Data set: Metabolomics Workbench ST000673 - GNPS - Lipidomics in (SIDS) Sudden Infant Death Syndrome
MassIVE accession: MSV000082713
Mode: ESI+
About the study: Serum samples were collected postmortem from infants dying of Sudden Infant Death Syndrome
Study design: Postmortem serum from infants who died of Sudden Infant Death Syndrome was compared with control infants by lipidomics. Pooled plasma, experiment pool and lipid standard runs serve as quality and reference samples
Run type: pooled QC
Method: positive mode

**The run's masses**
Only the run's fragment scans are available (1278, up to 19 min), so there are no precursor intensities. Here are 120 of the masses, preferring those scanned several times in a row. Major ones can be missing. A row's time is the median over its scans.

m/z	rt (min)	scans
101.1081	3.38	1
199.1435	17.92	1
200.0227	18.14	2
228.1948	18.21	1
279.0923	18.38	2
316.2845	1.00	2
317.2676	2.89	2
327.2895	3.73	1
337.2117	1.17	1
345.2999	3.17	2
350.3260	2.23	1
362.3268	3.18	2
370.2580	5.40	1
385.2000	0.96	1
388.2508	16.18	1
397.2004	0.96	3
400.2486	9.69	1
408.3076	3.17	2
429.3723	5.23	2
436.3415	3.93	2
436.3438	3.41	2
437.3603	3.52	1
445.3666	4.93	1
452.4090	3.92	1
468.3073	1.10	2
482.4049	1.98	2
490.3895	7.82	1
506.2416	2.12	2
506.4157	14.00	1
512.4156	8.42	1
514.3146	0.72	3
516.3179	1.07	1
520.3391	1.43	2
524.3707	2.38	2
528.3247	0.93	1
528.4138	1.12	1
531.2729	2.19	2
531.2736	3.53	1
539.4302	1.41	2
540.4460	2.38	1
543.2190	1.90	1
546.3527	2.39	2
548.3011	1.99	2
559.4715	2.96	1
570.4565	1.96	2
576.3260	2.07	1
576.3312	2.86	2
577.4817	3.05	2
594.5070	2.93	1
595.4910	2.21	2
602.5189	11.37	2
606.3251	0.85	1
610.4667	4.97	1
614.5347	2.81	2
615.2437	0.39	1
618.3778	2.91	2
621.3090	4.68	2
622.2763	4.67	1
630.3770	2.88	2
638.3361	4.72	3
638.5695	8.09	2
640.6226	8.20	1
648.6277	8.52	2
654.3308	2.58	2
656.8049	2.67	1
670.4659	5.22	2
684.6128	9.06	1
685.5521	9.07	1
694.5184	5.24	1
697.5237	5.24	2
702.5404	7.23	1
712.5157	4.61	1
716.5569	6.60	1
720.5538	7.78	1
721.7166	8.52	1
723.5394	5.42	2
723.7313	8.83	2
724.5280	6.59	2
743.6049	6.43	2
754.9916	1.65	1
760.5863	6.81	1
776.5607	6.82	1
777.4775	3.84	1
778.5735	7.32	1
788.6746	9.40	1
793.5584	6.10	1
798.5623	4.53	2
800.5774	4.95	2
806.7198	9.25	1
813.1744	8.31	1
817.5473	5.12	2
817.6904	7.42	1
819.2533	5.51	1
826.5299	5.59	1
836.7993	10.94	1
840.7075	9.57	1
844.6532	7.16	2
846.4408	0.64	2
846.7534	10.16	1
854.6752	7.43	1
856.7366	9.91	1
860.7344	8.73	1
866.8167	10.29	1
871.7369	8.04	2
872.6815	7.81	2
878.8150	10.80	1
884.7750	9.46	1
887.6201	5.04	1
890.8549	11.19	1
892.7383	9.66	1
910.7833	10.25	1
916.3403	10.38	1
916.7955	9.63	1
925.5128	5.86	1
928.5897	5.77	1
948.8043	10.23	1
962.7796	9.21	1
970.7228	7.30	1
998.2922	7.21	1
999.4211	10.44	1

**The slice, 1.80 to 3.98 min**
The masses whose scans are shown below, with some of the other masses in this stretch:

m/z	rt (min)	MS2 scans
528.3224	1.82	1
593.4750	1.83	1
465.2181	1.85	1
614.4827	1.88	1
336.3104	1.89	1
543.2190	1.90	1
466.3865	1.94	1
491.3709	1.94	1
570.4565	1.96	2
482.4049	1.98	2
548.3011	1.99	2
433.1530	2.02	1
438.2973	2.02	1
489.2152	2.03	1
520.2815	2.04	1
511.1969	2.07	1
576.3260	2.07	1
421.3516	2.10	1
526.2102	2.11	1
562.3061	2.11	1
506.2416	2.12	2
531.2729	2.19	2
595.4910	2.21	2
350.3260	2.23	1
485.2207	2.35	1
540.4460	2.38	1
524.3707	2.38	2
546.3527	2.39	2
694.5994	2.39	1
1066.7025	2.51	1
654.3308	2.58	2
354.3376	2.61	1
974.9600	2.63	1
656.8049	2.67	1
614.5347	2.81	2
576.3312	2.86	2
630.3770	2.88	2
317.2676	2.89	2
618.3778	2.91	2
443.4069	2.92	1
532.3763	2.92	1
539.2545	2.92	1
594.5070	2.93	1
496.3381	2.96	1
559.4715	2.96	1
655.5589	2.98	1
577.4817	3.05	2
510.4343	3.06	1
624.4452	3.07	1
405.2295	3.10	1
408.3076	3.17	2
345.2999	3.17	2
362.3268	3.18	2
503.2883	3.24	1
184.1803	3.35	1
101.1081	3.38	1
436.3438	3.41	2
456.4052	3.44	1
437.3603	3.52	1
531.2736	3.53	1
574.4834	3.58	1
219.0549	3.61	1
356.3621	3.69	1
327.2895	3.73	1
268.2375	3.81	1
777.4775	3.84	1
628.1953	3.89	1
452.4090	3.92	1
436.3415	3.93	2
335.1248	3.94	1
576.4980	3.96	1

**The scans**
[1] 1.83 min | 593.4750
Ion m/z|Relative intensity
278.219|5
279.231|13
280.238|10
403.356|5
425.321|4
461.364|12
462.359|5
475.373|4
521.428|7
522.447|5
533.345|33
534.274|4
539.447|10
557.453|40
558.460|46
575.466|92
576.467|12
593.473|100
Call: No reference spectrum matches. No confident formula. Losses from the precursor: H2O to 575.466, 2 H2O to 557.453.

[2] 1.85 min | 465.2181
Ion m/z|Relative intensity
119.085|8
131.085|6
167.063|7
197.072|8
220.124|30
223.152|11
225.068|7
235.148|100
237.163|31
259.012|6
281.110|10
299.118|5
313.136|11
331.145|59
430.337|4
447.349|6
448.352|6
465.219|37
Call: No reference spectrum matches. No confident formula. Fragments with one fitting formula: 131.085 C10H11+, 119.085 C9H11+.

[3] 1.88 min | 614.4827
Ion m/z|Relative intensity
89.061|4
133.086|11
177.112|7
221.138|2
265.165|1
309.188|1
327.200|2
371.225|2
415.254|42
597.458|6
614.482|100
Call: Ion C31H68NO10+, likely [M+NH4]+ of C31H64O10; structure open. (p = 0.85).
Peak assignments: 614.482 precursor; 597.458 C31H65O10+ loss of NH3; 415.254 C18H39O10+ loss of C13H29N; 371.225 C16H35O9+; 327.200 C14H31O8+; 221.138 C10H21O5+; 177.112 C8H17O4+; 133.086 C6H13O3+
Candidates for C31H64O10 [M+NH4]+, with the chance of each: 0.05 CCCCCCCCCCCCCOCCOCCOCCOCCOCCOCCOCCOCCOCCO; 0.05 CCCCCCCC(CCCCC)OCCOCCOCCOCCOCCOCCOCCOCCOCCO; 0.03 CCCCCCCCCCCC(C)OCCOCCOCCOCCOCCOCCOCCOCCOCCO (in silico); 0.87 not listed

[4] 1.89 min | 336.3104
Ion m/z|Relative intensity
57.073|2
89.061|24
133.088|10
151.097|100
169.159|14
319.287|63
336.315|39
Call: [M+NH4]+ of C18H38O4; a weak lead is Triethylene Glycol Monododecyl Ether, CCCCCCCCCCCCOCCOCCOCCO or something close to it. (p = 0.67). Likely class: Organooxygen compounds. A better scan would help confirm this.
Peak assignments: 336.315 precursor; 169.159 C11H21O+; 151.097 C6H15O4+ loss of C12H27N

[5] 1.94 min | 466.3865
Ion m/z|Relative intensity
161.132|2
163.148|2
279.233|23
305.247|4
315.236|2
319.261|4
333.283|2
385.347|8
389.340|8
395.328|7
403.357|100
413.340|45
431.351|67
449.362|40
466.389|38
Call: Tentatively the lipid FA 28:4;O2 (C28H48O4, [M+NH4]+). (p = 0.59).
Peak assignments: 466.389 precursor; 449.362 C28H49O4+ loss of NH3; 431.351 C28H47O3+ loss of H2O + NH3; 413.340 C28H45O2+ loss of 2 H2O + NH3; 403.357 C27H47O2+ loss of CH5NO2; 389.340 C26H45O2+ loss of C2H7NO2; 385.347 C27H45O+; 305.247 C20H33O2+ loss of C8H19NO2; 279.233 C18H31O2+ loss of C10H21NO2

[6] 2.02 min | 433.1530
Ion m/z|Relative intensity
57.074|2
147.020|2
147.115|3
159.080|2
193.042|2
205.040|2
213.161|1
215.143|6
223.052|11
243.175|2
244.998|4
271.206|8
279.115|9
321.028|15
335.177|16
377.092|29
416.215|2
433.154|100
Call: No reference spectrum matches. Formula candidates: C24H27NaO4P+ 0.09. Losses from the precursor: C4H8 to 377.092, H3PO4 to 335.177.

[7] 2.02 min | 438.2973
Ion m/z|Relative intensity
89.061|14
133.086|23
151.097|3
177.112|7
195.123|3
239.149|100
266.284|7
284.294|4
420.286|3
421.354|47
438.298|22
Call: Ion formula probably C21H45NO6P+.

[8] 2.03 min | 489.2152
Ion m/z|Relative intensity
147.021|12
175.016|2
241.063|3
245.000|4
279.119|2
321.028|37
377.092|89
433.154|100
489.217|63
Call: Ion formula probably C23H39O7P2+. Another ion of the same compound would help confirm this. (p = 0.80).
Peak assignments: 489.217 precursor; 433.154 C19H31O7P2+ loss of C4H8; 377.092 C15H23O7P2+ loss of C8H16; 321.028 C11H15O7P2+ loss of C12H24; 147.021 C5H8O3P+

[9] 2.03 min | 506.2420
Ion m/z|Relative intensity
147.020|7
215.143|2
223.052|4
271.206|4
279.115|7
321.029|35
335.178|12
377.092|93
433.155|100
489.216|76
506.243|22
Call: Ion C23H42NO7P2+, likely [M+NH4]+ of C23H38O7P2; structure open. (p = 0.81).
Peak assignments: 506.243 precursor; 489.216 C23H39O7P2+ loss of NH3; 433.155 C19H31O7P2+ loss of C4H11N; 377.092 C15H23O7P2+ loss of C8H19N; 335.178 C19H28O3P+; 321.029 C11H15O7P2+ loss of C12H27N; 279.115 C15H20O3P+; 223.052 C11H12O3P+; 147.020 C5H8O3P+
Candidates for C23H38O7P2 [M+NH4]+, with the chance of each: 0.18 CC(C)(C)c1cc(C(C)(C)C)c(OP2OCC3(CO2)COP(=O)(O)OC3)c(C(C)(C)C)c1 (in silico); 0.82 not listed

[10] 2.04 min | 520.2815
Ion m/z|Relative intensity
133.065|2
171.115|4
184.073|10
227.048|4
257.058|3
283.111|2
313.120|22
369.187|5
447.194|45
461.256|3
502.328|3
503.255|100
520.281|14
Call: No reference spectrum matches. Formula candidates: C30H38N3O5+ 0.26; C25H43N3NaO5S+ 0.10. Losses from the precursor: NH3 to 503.255.

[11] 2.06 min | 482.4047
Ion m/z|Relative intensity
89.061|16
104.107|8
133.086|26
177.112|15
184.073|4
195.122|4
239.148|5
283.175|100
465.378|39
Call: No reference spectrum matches. No confident formula. Losses from the precursor: NH3 to 465.378. Fragments with one fitting formula: 104.107 C5H14NO+, 89.061 C4H9O2+. Possible markers: 89.061 (polyethylene glycol unit).

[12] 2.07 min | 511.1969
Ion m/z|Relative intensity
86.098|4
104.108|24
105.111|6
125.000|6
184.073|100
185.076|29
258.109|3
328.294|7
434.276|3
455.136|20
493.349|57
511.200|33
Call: Comes out with scan 9, and together they fit one molecule, C23H38O7P2, as [M+NH4]+ there and [M+Na]+ here. Going by this scan only: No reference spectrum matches. No confident formula. Losses from the precursor: C4H8 to 455.136. Fragments with one fitting formula: 104.108 C5H14NO+. Possible markers: 104.108 (choline).

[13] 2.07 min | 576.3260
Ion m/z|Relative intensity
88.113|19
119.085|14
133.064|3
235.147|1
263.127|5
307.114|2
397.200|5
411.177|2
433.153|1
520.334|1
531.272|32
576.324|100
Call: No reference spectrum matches. Formula candidates: C26H52NNaO9P+ 0.56; C30H46N3O8+ 0.18; C28H51NO9P+ 0.11. If right, neutral C26H52NO9P, [M+Na]+. Under C26H52NNaO9P+: fragments: 531.272 C24H45NaO9P+, 397.200 C17H34O8P+, 133.064 C9H9O+, 119.085 C9H11+, 88.113 C5H14N+.

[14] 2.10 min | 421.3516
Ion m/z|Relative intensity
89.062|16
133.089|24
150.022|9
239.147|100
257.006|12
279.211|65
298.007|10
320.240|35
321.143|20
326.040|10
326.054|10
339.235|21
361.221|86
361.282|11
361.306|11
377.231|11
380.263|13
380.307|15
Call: Composition C23H49O6+; not identified further. A better scan would help confirm this.

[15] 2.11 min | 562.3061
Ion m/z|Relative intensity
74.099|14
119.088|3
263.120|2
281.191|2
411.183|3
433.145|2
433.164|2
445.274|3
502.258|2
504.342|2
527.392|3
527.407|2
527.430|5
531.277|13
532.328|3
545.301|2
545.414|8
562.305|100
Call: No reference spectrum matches. No confident formula.

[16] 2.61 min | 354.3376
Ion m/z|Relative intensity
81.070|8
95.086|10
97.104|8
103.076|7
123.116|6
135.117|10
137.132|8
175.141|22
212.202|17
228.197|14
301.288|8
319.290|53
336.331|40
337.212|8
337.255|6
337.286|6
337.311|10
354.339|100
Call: Ion formula probably C22H44NO2+. The call may need more than this one scan.

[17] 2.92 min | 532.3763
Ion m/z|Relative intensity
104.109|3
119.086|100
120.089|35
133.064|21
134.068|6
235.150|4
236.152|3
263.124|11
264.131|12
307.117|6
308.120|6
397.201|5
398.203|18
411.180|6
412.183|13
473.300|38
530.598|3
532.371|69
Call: Ion formula probably C26H56NNaO6P+. Another ion of the same compound would help confirm this. (p = 0.71).
Peak assignments: 532.371 precursor; 473.300 C23H47NaO6P+ loss of C3H9N; 133.064 C9H9O+; 119.086 C9H11+

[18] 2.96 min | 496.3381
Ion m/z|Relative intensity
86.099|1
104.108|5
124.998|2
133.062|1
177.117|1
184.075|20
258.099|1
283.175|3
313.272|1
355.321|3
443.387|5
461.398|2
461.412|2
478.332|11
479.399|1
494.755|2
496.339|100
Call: Composition C24H51NO7P+; not identified further.

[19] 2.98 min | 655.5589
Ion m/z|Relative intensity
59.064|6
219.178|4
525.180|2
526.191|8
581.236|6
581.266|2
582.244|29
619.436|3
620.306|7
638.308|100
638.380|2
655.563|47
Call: Ion formula probably C38H75N2O6+. Another ion of the same compound would help confirm this. Much of the strong signal is not assigned to this ion.

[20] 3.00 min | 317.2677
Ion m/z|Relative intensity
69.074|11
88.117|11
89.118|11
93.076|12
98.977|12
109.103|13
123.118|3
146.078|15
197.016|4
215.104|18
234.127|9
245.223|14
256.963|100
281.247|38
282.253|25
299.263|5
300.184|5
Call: Ion formula probably C18H37O4+.

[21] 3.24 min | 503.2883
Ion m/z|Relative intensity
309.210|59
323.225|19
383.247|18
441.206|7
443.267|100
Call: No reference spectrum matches. No confident formula. Losses from the precursor: C2H4O2 to 443.267, C6H12O6 to 323.225.

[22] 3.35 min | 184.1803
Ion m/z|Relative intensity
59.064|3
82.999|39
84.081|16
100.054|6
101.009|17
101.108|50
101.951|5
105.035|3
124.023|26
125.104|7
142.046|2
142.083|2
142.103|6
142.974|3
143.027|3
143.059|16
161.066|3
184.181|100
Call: Ion formula probably C10H22N3+. Another ion of the same compound would help confirm this.

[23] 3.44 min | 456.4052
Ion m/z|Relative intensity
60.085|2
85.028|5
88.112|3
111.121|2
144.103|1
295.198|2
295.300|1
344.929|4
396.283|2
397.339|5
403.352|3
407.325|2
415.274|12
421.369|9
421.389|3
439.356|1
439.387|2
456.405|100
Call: Ion formula probably C27H54NO4+.

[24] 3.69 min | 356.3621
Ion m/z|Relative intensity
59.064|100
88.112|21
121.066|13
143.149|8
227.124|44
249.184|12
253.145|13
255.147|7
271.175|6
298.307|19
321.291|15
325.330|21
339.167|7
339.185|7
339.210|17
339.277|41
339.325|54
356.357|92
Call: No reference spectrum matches. No confident formula. Fragments with one fitting formula: 121.066 C8H9O+, 88.112 C5H14N+.

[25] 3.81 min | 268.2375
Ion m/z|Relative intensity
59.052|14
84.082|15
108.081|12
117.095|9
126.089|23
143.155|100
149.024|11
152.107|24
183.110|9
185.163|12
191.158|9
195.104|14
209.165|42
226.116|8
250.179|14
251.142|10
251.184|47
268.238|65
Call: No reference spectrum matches. No confident formula. Losses from the precursor: C3H9N to 209.165. Fragments with one fitting formula: 152.107 C9H14NO+, 143.155 C8H19N2+, 108.081 C7H10N+.

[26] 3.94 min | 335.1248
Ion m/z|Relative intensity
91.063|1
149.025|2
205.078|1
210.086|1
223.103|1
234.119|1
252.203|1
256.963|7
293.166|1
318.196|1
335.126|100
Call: Composition C19H20NaO4+; not identified further. Another ion of the same compound would help confirm this.

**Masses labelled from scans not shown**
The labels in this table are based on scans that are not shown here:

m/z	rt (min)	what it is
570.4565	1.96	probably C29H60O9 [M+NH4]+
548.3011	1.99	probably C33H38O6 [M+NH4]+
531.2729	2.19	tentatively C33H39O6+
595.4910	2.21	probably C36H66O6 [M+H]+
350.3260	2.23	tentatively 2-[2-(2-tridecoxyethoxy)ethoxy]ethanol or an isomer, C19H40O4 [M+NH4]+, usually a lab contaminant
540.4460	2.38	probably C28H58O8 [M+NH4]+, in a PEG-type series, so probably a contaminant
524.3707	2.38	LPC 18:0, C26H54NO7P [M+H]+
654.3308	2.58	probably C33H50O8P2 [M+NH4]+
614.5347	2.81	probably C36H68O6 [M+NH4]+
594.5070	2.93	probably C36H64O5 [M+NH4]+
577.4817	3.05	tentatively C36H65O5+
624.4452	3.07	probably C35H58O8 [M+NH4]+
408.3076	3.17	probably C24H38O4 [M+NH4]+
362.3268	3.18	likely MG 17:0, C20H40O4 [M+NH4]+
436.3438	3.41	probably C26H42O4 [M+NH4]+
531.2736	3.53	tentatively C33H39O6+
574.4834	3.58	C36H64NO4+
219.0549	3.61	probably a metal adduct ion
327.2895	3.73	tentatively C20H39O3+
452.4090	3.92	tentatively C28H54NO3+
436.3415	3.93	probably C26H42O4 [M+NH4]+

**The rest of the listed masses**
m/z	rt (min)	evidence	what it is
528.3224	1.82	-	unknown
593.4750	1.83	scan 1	unknown
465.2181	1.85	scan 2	unknown
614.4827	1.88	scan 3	probably C31H64O10 [M+NH4]+
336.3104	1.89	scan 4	tentatively Triethylene Glycol Monododecyl Ether or an isomer, C18H38O4 [M+NH4]+, usually a lab contaminant
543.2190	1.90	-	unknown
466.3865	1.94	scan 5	tentatively FA 28:4;O2, C28H48O4 [M+NH4]+
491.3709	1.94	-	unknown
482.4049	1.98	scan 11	unknown
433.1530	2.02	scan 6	unknown
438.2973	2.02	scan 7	tentatively C21H45NO6P+
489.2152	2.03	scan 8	tentatively C23H39O7P2+
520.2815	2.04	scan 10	unknown
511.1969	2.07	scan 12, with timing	probably [M+Na]+ of the molecule that gives 506.2416 (C23H38O7P2)
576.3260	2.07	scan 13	unknown
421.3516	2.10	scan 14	probably C23H49O6+
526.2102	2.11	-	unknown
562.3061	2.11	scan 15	unknown
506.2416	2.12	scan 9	probably C23H38O7P2 [M+NH4]+
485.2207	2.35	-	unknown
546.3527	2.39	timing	probably [M+Na]+ of the molecule that gives 524.3707 (LPC 18:0)
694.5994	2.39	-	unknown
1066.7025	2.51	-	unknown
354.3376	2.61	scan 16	tentatively C22H44NO2+
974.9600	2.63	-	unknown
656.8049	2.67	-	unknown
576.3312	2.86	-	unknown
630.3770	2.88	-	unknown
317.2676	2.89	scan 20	tentatively C18H37O4+
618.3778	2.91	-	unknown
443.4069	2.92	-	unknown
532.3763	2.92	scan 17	tentatively C26H56NNaO6P+
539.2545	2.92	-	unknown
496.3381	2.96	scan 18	probably C24H51NO7P+
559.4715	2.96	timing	probably [M+H-H2O]+ of the molecule that gives 594.5070 (C36H64O5)
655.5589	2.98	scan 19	tentatively C38H75N2O6+ (the spectrum may be mixed)
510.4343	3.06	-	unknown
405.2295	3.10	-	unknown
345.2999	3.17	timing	probably [M+H]+ of the molecule that gives 362.3268 (likely MG 17:0)
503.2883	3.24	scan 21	unknown
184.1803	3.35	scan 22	tentatively C10H22N3+
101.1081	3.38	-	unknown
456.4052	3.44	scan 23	tentatively C27H54NO4+
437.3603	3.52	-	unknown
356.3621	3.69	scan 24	unknown
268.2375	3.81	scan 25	unknown
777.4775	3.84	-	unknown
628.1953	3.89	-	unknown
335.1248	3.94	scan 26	probably C19H20NaO4+
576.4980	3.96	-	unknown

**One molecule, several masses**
- At 2.12 min, 2 masses probably come from one molecule, C23H38O7P2: 506.2416 [M+NH4]+ and 511.1969 [M+Na]+.
- At 2.38 min, 2 masses probably come from one molecule, LPC 18:0 (C26H54NO7P): 524.3707 [M+H]+ and 546.3527 [M+Na]+.
- At 2.93 min, 2 masses probably come from one molecule, C36H64O5: 594.5070 [M+NH4]+ and 559.4715 [M+H-H2O]+.
- At 3.18 min, 2 masses probably come from one molecule, likely MG 17:0 (C20H40O4): 362.3268 [M+NH4]+ and 345.2999 [M+H]+.